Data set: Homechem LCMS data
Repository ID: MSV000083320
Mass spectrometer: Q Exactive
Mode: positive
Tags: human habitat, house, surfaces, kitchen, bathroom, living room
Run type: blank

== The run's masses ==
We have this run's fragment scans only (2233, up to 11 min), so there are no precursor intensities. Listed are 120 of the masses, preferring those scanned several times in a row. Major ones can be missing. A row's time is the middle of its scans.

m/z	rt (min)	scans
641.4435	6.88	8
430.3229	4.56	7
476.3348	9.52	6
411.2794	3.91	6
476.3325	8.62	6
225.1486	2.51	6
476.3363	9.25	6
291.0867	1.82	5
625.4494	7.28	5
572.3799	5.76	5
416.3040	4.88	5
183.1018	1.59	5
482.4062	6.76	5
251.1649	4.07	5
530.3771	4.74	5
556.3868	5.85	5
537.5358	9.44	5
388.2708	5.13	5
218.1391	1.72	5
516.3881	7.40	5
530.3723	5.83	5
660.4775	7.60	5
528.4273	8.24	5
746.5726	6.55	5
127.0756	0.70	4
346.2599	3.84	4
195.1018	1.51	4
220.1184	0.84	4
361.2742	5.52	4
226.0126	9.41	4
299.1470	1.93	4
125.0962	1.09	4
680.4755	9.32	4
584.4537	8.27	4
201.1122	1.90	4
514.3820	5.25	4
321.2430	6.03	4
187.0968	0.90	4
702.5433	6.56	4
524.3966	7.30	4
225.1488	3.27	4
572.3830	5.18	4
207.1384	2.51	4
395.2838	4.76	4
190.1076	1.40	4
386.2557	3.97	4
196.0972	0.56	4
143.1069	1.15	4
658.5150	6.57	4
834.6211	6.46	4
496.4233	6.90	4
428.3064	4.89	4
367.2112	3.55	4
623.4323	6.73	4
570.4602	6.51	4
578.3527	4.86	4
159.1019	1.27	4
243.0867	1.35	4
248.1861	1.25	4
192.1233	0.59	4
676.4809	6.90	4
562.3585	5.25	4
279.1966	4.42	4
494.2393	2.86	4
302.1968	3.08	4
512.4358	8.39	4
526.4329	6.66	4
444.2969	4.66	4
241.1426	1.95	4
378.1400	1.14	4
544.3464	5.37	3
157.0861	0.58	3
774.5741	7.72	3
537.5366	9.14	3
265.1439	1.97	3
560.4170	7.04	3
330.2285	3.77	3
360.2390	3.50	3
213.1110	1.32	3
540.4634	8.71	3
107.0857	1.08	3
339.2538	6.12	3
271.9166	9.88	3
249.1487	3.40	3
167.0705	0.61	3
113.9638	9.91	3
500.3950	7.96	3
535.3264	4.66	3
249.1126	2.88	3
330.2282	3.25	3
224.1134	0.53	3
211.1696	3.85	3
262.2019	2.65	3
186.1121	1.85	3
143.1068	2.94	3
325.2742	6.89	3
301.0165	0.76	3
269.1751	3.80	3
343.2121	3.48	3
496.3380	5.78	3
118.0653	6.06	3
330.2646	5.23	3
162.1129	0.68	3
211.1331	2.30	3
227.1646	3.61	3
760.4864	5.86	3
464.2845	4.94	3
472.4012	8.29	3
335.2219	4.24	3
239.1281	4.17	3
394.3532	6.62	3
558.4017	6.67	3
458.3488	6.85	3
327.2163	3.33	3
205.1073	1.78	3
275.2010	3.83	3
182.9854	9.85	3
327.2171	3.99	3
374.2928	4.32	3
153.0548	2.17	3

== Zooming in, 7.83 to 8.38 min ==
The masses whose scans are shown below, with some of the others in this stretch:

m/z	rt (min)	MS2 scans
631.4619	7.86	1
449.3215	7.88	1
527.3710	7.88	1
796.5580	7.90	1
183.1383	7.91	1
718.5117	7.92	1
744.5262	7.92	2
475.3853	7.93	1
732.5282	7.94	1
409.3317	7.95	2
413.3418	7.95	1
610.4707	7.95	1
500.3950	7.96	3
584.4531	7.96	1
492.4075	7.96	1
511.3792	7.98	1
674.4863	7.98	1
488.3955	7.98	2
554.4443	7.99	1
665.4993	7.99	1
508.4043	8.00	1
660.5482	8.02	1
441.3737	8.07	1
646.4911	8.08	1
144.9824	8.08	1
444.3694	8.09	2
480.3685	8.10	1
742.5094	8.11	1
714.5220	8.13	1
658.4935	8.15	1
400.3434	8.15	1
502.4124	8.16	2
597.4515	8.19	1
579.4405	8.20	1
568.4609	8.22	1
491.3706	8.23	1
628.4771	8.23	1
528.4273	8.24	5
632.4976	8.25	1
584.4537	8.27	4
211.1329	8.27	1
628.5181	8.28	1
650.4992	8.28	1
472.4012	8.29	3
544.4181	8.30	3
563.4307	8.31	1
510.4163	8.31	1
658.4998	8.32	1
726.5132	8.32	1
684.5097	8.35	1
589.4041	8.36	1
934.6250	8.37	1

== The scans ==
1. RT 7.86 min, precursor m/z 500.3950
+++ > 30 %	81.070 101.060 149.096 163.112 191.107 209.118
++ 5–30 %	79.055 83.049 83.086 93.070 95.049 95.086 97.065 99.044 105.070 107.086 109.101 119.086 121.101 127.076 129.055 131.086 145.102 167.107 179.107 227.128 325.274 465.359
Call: Ion C28H54NO6+, likely [M+NH4]+ of C28H50O6; structure open.
Peak formulas, by exact mass: 465.359 = C28H49O5+; 325.274 = C20H37O3+; 227.128 = C12H19O4+; 209.118 = C12H17O3+; 191.107 = C12H15O2+; 179.107 = C11H15O2+; 167.107 = C10H15O2+; 163.112 = C11H15O+; 131.086 = C10H11+; 129.055 = C6H9O3+; 127.076 = C7H11O2+; 119.086 = C9H11+; 109.101 = C8H13+; 107.086 = C8H11+; 105.070 = C8H9+; 101.060 = C5H9O2+; 99.044 = C5H7O2+; 97.065 = C6H9O+; 95.086 = C7H11+; 95.049 = C6H7O+; 93.070 = C7H9+; 83.086 = C6H11+; 83.049 = C5H7O+; 81.070 = C6H9+; 79.055 = C6H7+

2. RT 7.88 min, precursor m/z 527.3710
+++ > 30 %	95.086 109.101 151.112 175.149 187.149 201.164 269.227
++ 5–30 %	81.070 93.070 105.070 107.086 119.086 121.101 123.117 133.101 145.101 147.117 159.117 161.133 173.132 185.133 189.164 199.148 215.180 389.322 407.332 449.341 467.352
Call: Ion formula C33H51O5+; adduct and structure open. Likely class: Prenol lipids.
Peak formulas, by exact mass: 467.352 = C31H47O3+; 449.341 = C31H45O2+; 407.332 = C29H43O+; 389.322 = C29H41+; 269.227 = C20H29+; 215.180 = C16H23+; 201.164 = C15H21+; 199.148 = C15H19+; 189.164 = C14H21+; 187.149 = C14H19+; 185.133 = C14H17+; 175.149 = C13H19+; 173.132 = C13H17+; 161.133 = C12H17+; 159.117 = C12H15+; 151.112 = C10H15O+; 123.117 = C9H15+; 119.086 = C9H11+; 109.101 = C8H13+; 107.086 = C8H11+; 105.070 = C8H9+; 95.086 = C7H11+; 93.070 = C7H9+; 81.070 = C6H9+

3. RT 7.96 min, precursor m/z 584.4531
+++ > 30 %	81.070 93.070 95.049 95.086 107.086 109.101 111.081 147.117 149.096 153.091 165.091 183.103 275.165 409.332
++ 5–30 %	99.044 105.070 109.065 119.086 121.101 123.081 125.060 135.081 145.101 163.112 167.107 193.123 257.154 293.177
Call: Ion formula C33H62NO7+; adduct and structure open.
Peak formulas, by exact mass: 409.332 = C25H45O4+; 293.177 = C20H23NO+•; 275.165 = C17H23O3+; 257.154 = C17H21O2+; 193.123 = C12H17O2+; 183.103 = C10H15O3+; 167.107 = C10H15O2+; 165.091 = C10H13O2+; 163.112 = C11H15O+; 153.091 = C9H13O2+; 125.060 = C7H9O2+; 119.086 = C9H11+; 111.081 = C7H11O+; 109.101 = C8H13+; 109.065 = C7H9O+; 107.086 = C8H11+; 105.070 = C8H9+; 99.044 = C5H7O2+; 95.086 = C7H11+; 95.049 = C6H7O+; 93.070 = C7H9+; 81.070 = C6H9+

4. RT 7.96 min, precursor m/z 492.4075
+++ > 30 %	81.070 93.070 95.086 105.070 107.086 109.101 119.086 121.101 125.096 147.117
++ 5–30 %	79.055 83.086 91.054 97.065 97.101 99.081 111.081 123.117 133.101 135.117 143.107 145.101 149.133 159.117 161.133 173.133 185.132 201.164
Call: Ion C30H54NO4+, likely [M+NH4]+ of C30H50O4; structure open. Likely class: Prenol lipids.
Candidates for C30H50O4 [M+NH4]+, with the chance of each: eichlerianic acid, C=C(C)C1CCC2(C)C(CCC3C(C4(C)CCC(C(C)(C)O)O4)CCC32C)C1(C)CCC(=O)O, p=34%; CC(C)=CCCC(C)=CCCC(C)=CCCC=C(C)CC=CC1(C)CCC(C(C)(C)OO)OO1, p=5%; C=C(C)C(=O)CCC(C)(O)C1CCC2(C)C1C(O)CC1C3(C)CCC(O)C(C)(C)C3CCC12C, p=5%; something else, p=56%
Peak formulas, by exact mass: 201.164 = C15H21+; 185.132 = C14H17+; 173.133 = C13H17+; 161.133 = C12H17+; 159.117 = C12H15+; 149.133 = C11H17+; 143.107 = C8H15O2+; 135.117 = C10H15+; 123.117 = C9H15+; 119.086 = C9H11+; 111.081 = C7H11O+; 109.101 = C8H13+; 107.086 = C8H11+; 105.070 = C8H9+; 99.081 = C6H11O+; 97.101 = C7H13+; 97.065 = C6H9O+; 95.086 = C7H11+; 93.070 = C7H9+; 91.054 = C7H7+; 83.086 = C6H11+; 81.070 = C6H9+; 79.055 = C6H7+

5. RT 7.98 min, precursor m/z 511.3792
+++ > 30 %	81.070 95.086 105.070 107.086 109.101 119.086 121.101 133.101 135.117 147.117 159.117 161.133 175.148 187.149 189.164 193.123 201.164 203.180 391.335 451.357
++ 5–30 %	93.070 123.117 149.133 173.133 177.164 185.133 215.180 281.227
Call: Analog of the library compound (C=C(C)C1CCC2(COC(C)=O)CCC3(C)C(CCC4C5(C)CCC(=O)C(C)(C)C5CCC43C)C12); mass difference +27.9949, +CO. That gives C33H50O4 ([M+H]+). Treat the relationship as a lead only.
Peak formulas, by exact mass: 451.357 = C31H47O2+; 215.180 = C16H23+; 203.180 = C15H23+; 201.164 = C15H21+; 189.164 = C14H21+; 187.149 = C14H19+; 185.133 = C14H17+; 177.164 = C13H21+; 175.148 = C13H19+; 173.133 = C13H17+; 161.133 = C12H17+; 159.117 = C12H15+; 149.133 = C11H17+; 135.117 = C10H15+; 123.117 = C9H15+; 119.086 = C9H11+; 109.101 = C8H13+; 107.086 = C8H11+; 105.070 = C8H9+; 95.086 = C7H11+; 93.070 = C7H9+; 81.070 = C6H9+

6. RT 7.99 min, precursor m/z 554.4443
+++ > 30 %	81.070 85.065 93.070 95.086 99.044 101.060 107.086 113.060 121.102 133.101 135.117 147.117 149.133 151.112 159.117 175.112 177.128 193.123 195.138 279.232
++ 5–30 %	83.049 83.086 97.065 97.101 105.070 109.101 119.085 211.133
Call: Candidate ion formulas, none certain: C32H60NO6+, score 0.51. Top candidate: [M+NH4]+ of C32H56O6. Under C32H60NO6+: fragment formulas: 279.232 C18H31O2+, 211.133 C12H19O3+, 195.138 C12H19O2+, 193.123 C12H17O2+, 177.128 C12H17O+, 175.112 C12H15O+, 159.117 C12H15+, 151.112 C10H15O+, 149.133 C11H17+, 135.117 C10H15+, 119.085 C9H11+, 113.060 C6H9O2+, 109.101 C8H13+, 107.086 C8H11+, 105.070 C8H9+, 101.060 C5H9O2+, 99.044 C5H7O2+, 97.101 C7H13+, 97.065 C6H9O+, 95.086 C7H11+, 93.070 C7H9+, 85.065 C5H9O+, 83.086 C6H11+, 83.049 C5H7O+, 81.070 C6H9+. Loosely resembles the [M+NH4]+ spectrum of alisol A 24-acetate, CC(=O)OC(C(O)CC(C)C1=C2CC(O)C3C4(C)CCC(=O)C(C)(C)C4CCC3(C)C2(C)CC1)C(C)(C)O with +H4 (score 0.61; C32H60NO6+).

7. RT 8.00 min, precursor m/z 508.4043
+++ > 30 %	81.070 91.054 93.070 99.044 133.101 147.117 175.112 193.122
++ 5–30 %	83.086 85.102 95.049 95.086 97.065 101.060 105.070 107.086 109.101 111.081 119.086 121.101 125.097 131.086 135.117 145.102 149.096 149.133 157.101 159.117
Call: Low-mass fragments fit 159.117 C12H15+, 157.101 C12H13+, 149.133 C11H17+, 135.117 C10H15+, 131.086 C10H11+, 119.086 C9H11+, 111.081 C7H11O+, 109.101 C8H13+, 107.086 C8H11+, 105.070 C8H9+, 101.060 C5H9O2+, 99.044 C5H7O2+, 97.065 C6H9O+, 95.086 C7H11+, 95.049 C6H7O+, 93.070 C7H9+, 91.054 C7H7+, 85.102 C6H13+, 83.086 C6H11+, 81.070 C6H9+. Candidate ion formulas, none certain: C27H58NO5S+, score 0.43.

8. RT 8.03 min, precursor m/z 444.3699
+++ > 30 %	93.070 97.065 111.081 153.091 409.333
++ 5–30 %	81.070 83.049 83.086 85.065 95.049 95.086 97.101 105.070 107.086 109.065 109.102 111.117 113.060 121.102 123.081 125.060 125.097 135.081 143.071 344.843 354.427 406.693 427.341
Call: Tentative composition C25H50NO5+.
Peak formulas, by exact mass: 427.341 = C25H47O5+; 409.333 = C25H45O4+; 153.091 = C9H13O2+; 143.071 = C7H11O3+; 125.060 = C7H9O2+; 113.060 = C6H9O2+; 111.117 = C8H15+; 111.081 = C7H11O+; 109.102 = C8H13+; 109.065 = C7H9O+; 107.086 = C8H11+; 105.070 = C8H9+; 97.101 = C7H13+; 97.065 = C6H9O+; 95.086 = C7H11+; 95.049 = C6H7O+; 93.070 = C7H9+; 85.065 = C5H9O+; 83.086 = C6H11+; 83.049 = C5H7O+; 81.070 = C6H9+

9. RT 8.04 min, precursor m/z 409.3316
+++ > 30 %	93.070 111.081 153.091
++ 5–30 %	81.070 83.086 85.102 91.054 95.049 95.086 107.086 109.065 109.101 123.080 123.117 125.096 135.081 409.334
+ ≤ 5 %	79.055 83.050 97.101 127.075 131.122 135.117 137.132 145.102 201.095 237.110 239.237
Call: Ion formula C25H45O4+; adduct and structure open.
Peak formulas, by exact mass: 409.334 = C25H45O4+ (precursor); 153.091 = C9H13O2+; 123.117 = C9H15+; 111.081 = C7H11O+; 109.101 = C8H13+; 109.065 = C7H9O+; 107.086 = C8H11+; 95.086 = C7H11+; 95.049 = C6H7O+; 93.070 = C7H9+; 91.054 = C7H7+; 85.102 = C6H13+; 83.086 = C6H11+; 81.070 = C6H9+; 79.055 = C6H7+

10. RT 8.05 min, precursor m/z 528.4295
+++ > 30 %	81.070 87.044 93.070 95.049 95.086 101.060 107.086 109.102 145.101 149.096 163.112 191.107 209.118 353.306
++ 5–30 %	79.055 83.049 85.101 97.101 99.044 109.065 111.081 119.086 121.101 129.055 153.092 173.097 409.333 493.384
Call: Tentative composition C30H58NO6+.
Peak formulas, by exact mass: 409.333 = C25H45O4+; 353.306 = C22H41O3+; 209.118 = C12H17O3+; 191.107 = C12H15O2+; 173.097 = C12H13O+; 163.112 = C11H15O+; 153.092 = C9H13O2+; 129.055 = C6H9O3+; 119.086 = C9H11+; 111.081 = C7H11O+; 109.102 = C8H13+; 109.065 = C7H9O+; 107.086 = C8H11+; 101.060 = C5H9O2+; 99.044 = C5H7O2+; 97.101 = C7H13+; 95.086 = C7H11+; 95.049 = C6H7O+; 93.070 = C7H9+; 87.044 = C4H7O2+; 85.101 = C6H13+; 83.049 = C5H7O+; 81.070 = C6H9+; 79.055 = C6H7+

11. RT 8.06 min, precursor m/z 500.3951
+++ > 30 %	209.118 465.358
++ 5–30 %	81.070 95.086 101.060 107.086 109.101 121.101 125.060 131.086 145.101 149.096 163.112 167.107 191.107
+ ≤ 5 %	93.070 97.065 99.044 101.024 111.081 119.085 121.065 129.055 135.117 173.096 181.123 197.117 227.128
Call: Ion C28H54NO6+, likely [M+NH4]+ of C28H50O6; structure open.
Peak formulas, by exact mass: 465.358 = C28H49O5+; 209.118 = C12H17O3+; 191.107 = C12H15O2+; 167.107 = C10H15O2+; 163.112 = C11H15O+; 131.086 = C10H11+; 129.055 = C6H9O3+; 125.060 = C7H9O2+; 109.101 = C8H13+; 107.086 = C8H11+; 101.060 = C5H9O2+; 101.024 = C4H5O3+; 95.086 = C7H11+; 93.070 = C7H9+; 81.070 = C6H9+

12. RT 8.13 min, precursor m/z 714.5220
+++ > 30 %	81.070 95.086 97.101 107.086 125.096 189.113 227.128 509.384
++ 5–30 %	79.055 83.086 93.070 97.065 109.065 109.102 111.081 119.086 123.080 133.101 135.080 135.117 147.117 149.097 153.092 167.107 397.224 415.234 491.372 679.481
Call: Low-mass fragments fit 153.092 C9H13O2+, 135.117 C10H15+, 119.086 C9H11+, 111.081 C7H11O+, 109.102 C8H13+, 109.065 C7H9O+, 107.086 C8H11+, 97.101 C7H13+, 97.065 C6H9O+, 95.086 C7H11+, 93.070 C7H9+, 83.086 C6H11+, 81.070 C6H9+, 79.055 C6H7+. Candidate ion formulas, none certain: C36H78NO8P2+, score 0.09.

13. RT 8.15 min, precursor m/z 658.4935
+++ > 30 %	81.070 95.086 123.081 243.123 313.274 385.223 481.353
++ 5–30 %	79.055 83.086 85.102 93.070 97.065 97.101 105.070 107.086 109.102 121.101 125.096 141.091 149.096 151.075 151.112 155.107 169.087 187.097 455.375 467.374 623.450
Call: Ion C36H68NO9+, likely [M+NH4]+ of C36H64O9; structure open.
Peak formulas, by exact mass: 623.450 = C36H63O8+; 481.353 = C28H49O6+; 467.374 = C28H51O5+; 455.375 = C27H51O5+; 385.223 = C20H33O7+; 313.274 = C19H37O3+; 243.123 = C12H19O5+; 187.097 = C9H15O4+; 169.087 = C9H13O3+; 155.107 = C9H15O2+; 151.112 = C10H15O+; 151.075 = C9H11O2+; 141.091 = C8H13O2+; 109.102 = C8H13+; 107.086 = C8H11+; 105.070 = C8H9+; 97.101 = C7H13+; 97.065 = C6H9O+; 95.086 = C7H11+; 93.070 = C7H9+; 85.102 = C6H13+; 83.086 = C6H11+; 81.070 = C6H9+; 79.055 = C6H7+

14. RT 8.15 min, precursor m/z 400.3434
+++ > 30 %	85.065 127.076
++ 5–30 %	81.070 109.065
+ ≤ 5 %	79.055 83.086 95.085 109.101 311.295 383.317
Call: Ion formula C23H46NO4+; adduct and structure open.
Peak formulas, by exact mass: 127.076 = C7H11O2+; 109.065 = C7H9O+; 85.065 = C5H9O+; 81.070 = C6H9+

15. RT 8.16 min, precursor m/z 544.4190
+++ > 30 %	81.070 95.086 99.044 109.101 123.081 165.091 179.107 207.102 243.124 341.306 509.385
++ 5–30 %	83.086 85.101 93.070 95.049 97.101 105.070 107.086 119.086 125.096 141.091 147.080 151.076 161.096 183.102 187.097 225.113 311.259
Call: Ion C30H58NO7+, likely [M+NH4]+ of C30H54O7; structure open.
Peak formulas, by exact mass: 509.385 = C30H53O6+; 341.306 = C21H41O3+; 311.259 = C19H35O3+; 243.124 = C12H19O5+; 225.113 = C12H17O4+; 207.102 = C12H15O3+; 187.097 = C9H15O4+; 183.102 = C10H15O3+; 179.107 = C11H15O2+; 165.091 = C10H13O2+; 161.096 = C11H13O+; 151.076 = C9H11O2+; 147.080 = C10H11O+; 141.091 = C8H13O2+; 119.086 = C9H11+; 109.101 = C8H13+; 107.086 = C8H11+; 105.070 = C8H9+; 99.044 = C5H7O2+; 97.101 = C7H13+; 95.086 = C7H11+; 95.049 = C6H7O+; 93.070 = C7H9+; 85.101 = C6H13+; 83.086 = C6H11+; 81.070 = C6H9+

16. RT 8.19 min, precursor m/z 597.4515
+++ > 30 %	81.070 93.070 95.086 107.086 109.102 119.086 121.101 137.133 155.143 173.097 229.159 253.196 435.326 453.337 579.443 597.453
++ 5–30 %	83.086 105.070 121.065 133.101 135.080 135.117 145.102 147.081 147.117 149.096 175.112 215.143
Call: Ion formula C38H61O5+; adduct and structure open. This ion alone may not settle the call.
Peak formulas, by exact mass: 597.453 = C38H61O5+ (precursor); 579.443 = C38H59O4+; 453.337 = C30H45O3+; 435.326 = C30H43O2+; 253.196 = C19H25+; 229.159 = C16H21O+; 215.143 = C15H19O+; 175.112 = C12H15O+; 173.097 = C12H13O+; 155.143 = C10H19O+; 147.081 = C10H11O+; 137.133 = C10H17+; 135.117 = C10H15+; 121.065 = C8H9O+; 119.086 = C9H11+; 109.102 = C8H13+; 107.086 = C8H11+; 105.070 = C8H9+; 95.086 = C7H11+; 93.070 = C7H9+; 83.086 = C6H11+; 81.070 = C6H9+

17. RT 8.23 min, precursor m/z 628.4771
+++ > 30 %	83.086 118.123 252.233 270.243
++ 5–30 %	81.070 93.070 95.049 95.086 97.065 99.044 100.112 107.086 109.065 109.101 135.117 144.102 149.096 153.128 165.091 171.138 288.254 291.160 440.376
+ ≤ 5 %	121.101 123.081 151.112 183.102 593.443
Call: Tentative composition C35H66NO8+.
Peak formulas, by exact mass: 593.443 = C35H61O7+; 291.160 = C17H23O4+; 288.254 = C16H34NO3+; 270.243 = C16H32NO2+; 252.233 = C16H30NO+; 183.102 = C10H15O3+; 171.138 = C10H19O2+; 165.091 = C10H13O2+; 153.128 = C10H17O+; 151.112 = C10H15O+; 135.117 = C10H15+; 109.101 = C8H13+; 109.065 = C7H9O+; 107.086 = C8H11+; 99.044 = C5H7O2+; 97.065 = C6H9O+; 95.086 = C7H11+; 95.049 = C6H7O+; 93.070 = C7H9+; 83.086 = C6H11+; 81.070 = C6H9+

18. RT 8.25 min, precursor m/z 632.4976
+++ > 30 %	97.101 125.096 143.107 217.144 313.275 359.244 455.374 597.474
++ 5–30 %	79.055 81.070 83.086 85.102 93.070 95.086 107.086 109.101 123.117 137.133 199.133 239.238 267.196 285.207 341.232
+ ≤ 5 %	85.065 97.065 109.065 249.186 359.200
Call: Low-mass fragments fit 143.107 C8H15O2+, 137.133 C10H17+, 123.117 C9H15+, 109.101 C8H13+, 107.086 C8H11+, 97.101 C7H13+, 95.086 C7H11+, 93.070 C7H9+, 85.102 C6H13+, 83.086 C6H11+, 81.070 C6H9+, 79.055 C6H7+.

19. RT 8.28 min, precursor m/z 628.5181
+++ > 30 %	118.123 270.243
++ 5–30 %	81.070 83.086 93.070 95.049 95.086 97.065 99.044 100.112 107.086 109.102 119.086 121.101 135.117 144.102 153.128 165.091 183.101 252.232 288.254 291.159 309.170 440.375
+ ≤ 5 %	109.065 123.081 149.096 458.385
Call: Ion C36H70NO7+, likely [M+H]+ of C36H69NO7; structure open.
Candidates for C36H69NO7 [M+H]+, with the chance of each: CCCCCCCC(O)CC(=O)OC(CCCCCCC)CC(=O)OC(CCCCCCC)CC(=O)NC(CO)CC(C)C (in silico), p=16%; something else, p=84%
Peak formulas, by exact mass: 458.385 = C26H52NO5+; 440.375 = C26H50NO4+; 309.170 = C17H25O5+; 291.159 = C17H23O4+; 288.254 = C16H34NO3+; 270.243 = C16H32NO2+; 252.232 = C16H30NO+; 183.101 = C10H15O3+; 165.091 = C10H13O2+; 153.128 = C10H17O+; 144.102 = C7H14NO2+; 135.117 = C10H15+; 119.086 = C9H11+; 118.123 = C6H16NO+; 109.102 = C8H13+; 109.065 = C7H9O+; 107.086 = C8H11+; 100.112 = C6H14N+; 99.044 = C5H7O2+; 97.065 = C6H9O+; 95.086 = C7H11+; 95.049 = C6H7O+; 93.070 = C7H9+; 83.086 = C6H11+; 81.070 = C6H9+

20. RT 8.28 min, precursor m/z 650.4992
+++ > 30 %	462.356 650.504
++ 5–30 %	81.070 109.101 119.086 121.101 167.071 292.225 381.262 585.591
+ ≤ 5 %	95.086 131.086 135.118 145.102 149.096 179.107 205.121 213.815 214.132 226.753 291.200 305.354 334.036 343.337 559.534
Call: Elutes with scan 19, and the two masses fit one molecule, C36H69NO7, as [M+H]+ there and [M+Na]+ here. Without that clue: Low-mass fragments fit 135.118 C10H15+, 131.086 C10H11+, 119.086 C9H11+, 109.101 C8H13+, 95.086 C7H11+, 81.070 C6H9+. Candidate ion formulas, none certain: C38H68NO7+, score 0.48.

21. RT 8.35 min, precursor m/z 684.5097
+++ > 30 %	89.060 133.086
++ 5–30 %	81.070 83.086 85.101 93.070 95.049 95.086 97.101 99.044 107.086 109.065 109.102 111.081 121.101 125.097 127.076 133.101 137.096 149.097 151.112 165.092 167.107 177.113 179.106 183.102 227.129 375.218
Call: Low-mass fragments fit 165.092 C10H13O2+, 151.112 C10H15O+, 137.096 C9H13O+, 127.076 C7H11O2+, 111.081 C7H11O+, 109.102 C8H13+, 109.065 C7H9O+, 107.086 C8H11+, 99.044 C5H7O2+, 97.101 C7H13+, 95.086 C7H11+, 95.049 C6H7O+, 93.070 C7H9+, 89.060 C4H9O2+, 85.101 C6H13+, 83.086 C6H11+, 81.070 C6H9+.

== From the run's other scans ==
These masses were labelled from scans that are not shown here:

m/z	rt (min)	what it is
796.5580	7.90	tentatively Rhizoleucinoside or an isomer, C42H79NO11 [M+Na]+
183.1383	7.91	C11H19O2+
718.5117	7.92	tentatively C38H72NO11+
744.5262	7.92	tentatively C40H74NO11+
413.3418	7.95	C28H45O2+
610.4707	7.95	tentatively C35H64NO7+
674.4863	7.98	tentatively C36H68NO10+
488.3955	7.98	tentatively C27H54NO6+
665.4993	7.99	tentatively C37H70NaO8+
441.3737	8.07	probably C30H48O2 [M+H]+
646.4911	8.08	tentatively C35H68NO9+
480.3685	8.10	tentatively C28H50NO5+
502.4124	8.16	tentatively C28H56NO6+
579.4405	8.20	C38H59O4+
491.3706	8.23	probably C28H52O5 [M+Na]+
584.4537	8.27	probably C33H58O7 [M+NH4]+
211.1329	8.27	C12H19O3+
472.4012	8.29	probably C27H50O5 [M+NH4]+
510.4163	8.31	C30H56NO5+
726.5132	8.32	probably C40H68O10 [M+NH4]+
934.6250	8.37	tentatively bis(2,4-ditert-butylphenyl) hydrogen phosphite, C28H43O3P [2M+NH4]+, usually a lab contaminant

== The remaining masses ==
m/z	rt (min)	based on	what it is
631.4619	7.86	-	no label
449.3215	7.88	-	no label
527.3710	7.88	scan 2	C33H51O5+
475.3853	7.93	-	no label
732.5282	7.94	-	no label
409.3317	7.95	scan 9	C25H45O4+
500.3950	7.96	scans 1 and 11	probably C28H50O6 [M+NH4]+
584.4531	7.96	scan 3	C33H62NO7+
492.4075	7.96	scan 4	probably C30H50O4 [M+NH4]+
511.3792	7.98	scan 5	probably C33H50O4 [M+H]+
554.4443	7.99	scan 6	no label
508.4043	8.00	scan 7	no label
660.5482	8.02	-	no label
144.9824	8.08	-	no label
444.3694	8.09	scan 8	tentatively C25H50NO5+
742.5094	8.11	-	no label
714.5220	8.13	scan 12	no label
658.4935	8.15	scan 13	probably C36H64O9 [M+NH4]+
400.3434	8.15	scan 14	C23H46NO4+
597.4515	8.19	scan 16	probably C38H61O5+
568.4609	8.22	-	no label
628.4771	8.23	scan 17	tentatively C35H66NO8+
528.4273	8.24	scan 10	tentatively C30H58NO6+
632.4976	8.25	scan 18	no label
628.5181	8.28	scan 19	probably C36H69NO7 [M+H]+
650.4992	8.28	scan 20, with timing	probably [M+Na]+ of the molecule that gives 628.5181 (C36H69NO7)
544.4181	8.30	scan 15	probably C30H54O7 [M+NH4]+
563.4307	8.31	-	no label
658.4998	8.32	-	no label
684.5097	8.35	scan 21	no label
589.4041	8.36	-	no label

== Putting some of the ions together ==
- At 8.28 min, 2 masses probably come from one molecule, C36H69NO7: 628.5181 [M+H]+ and 650.4992 [M+Na]+.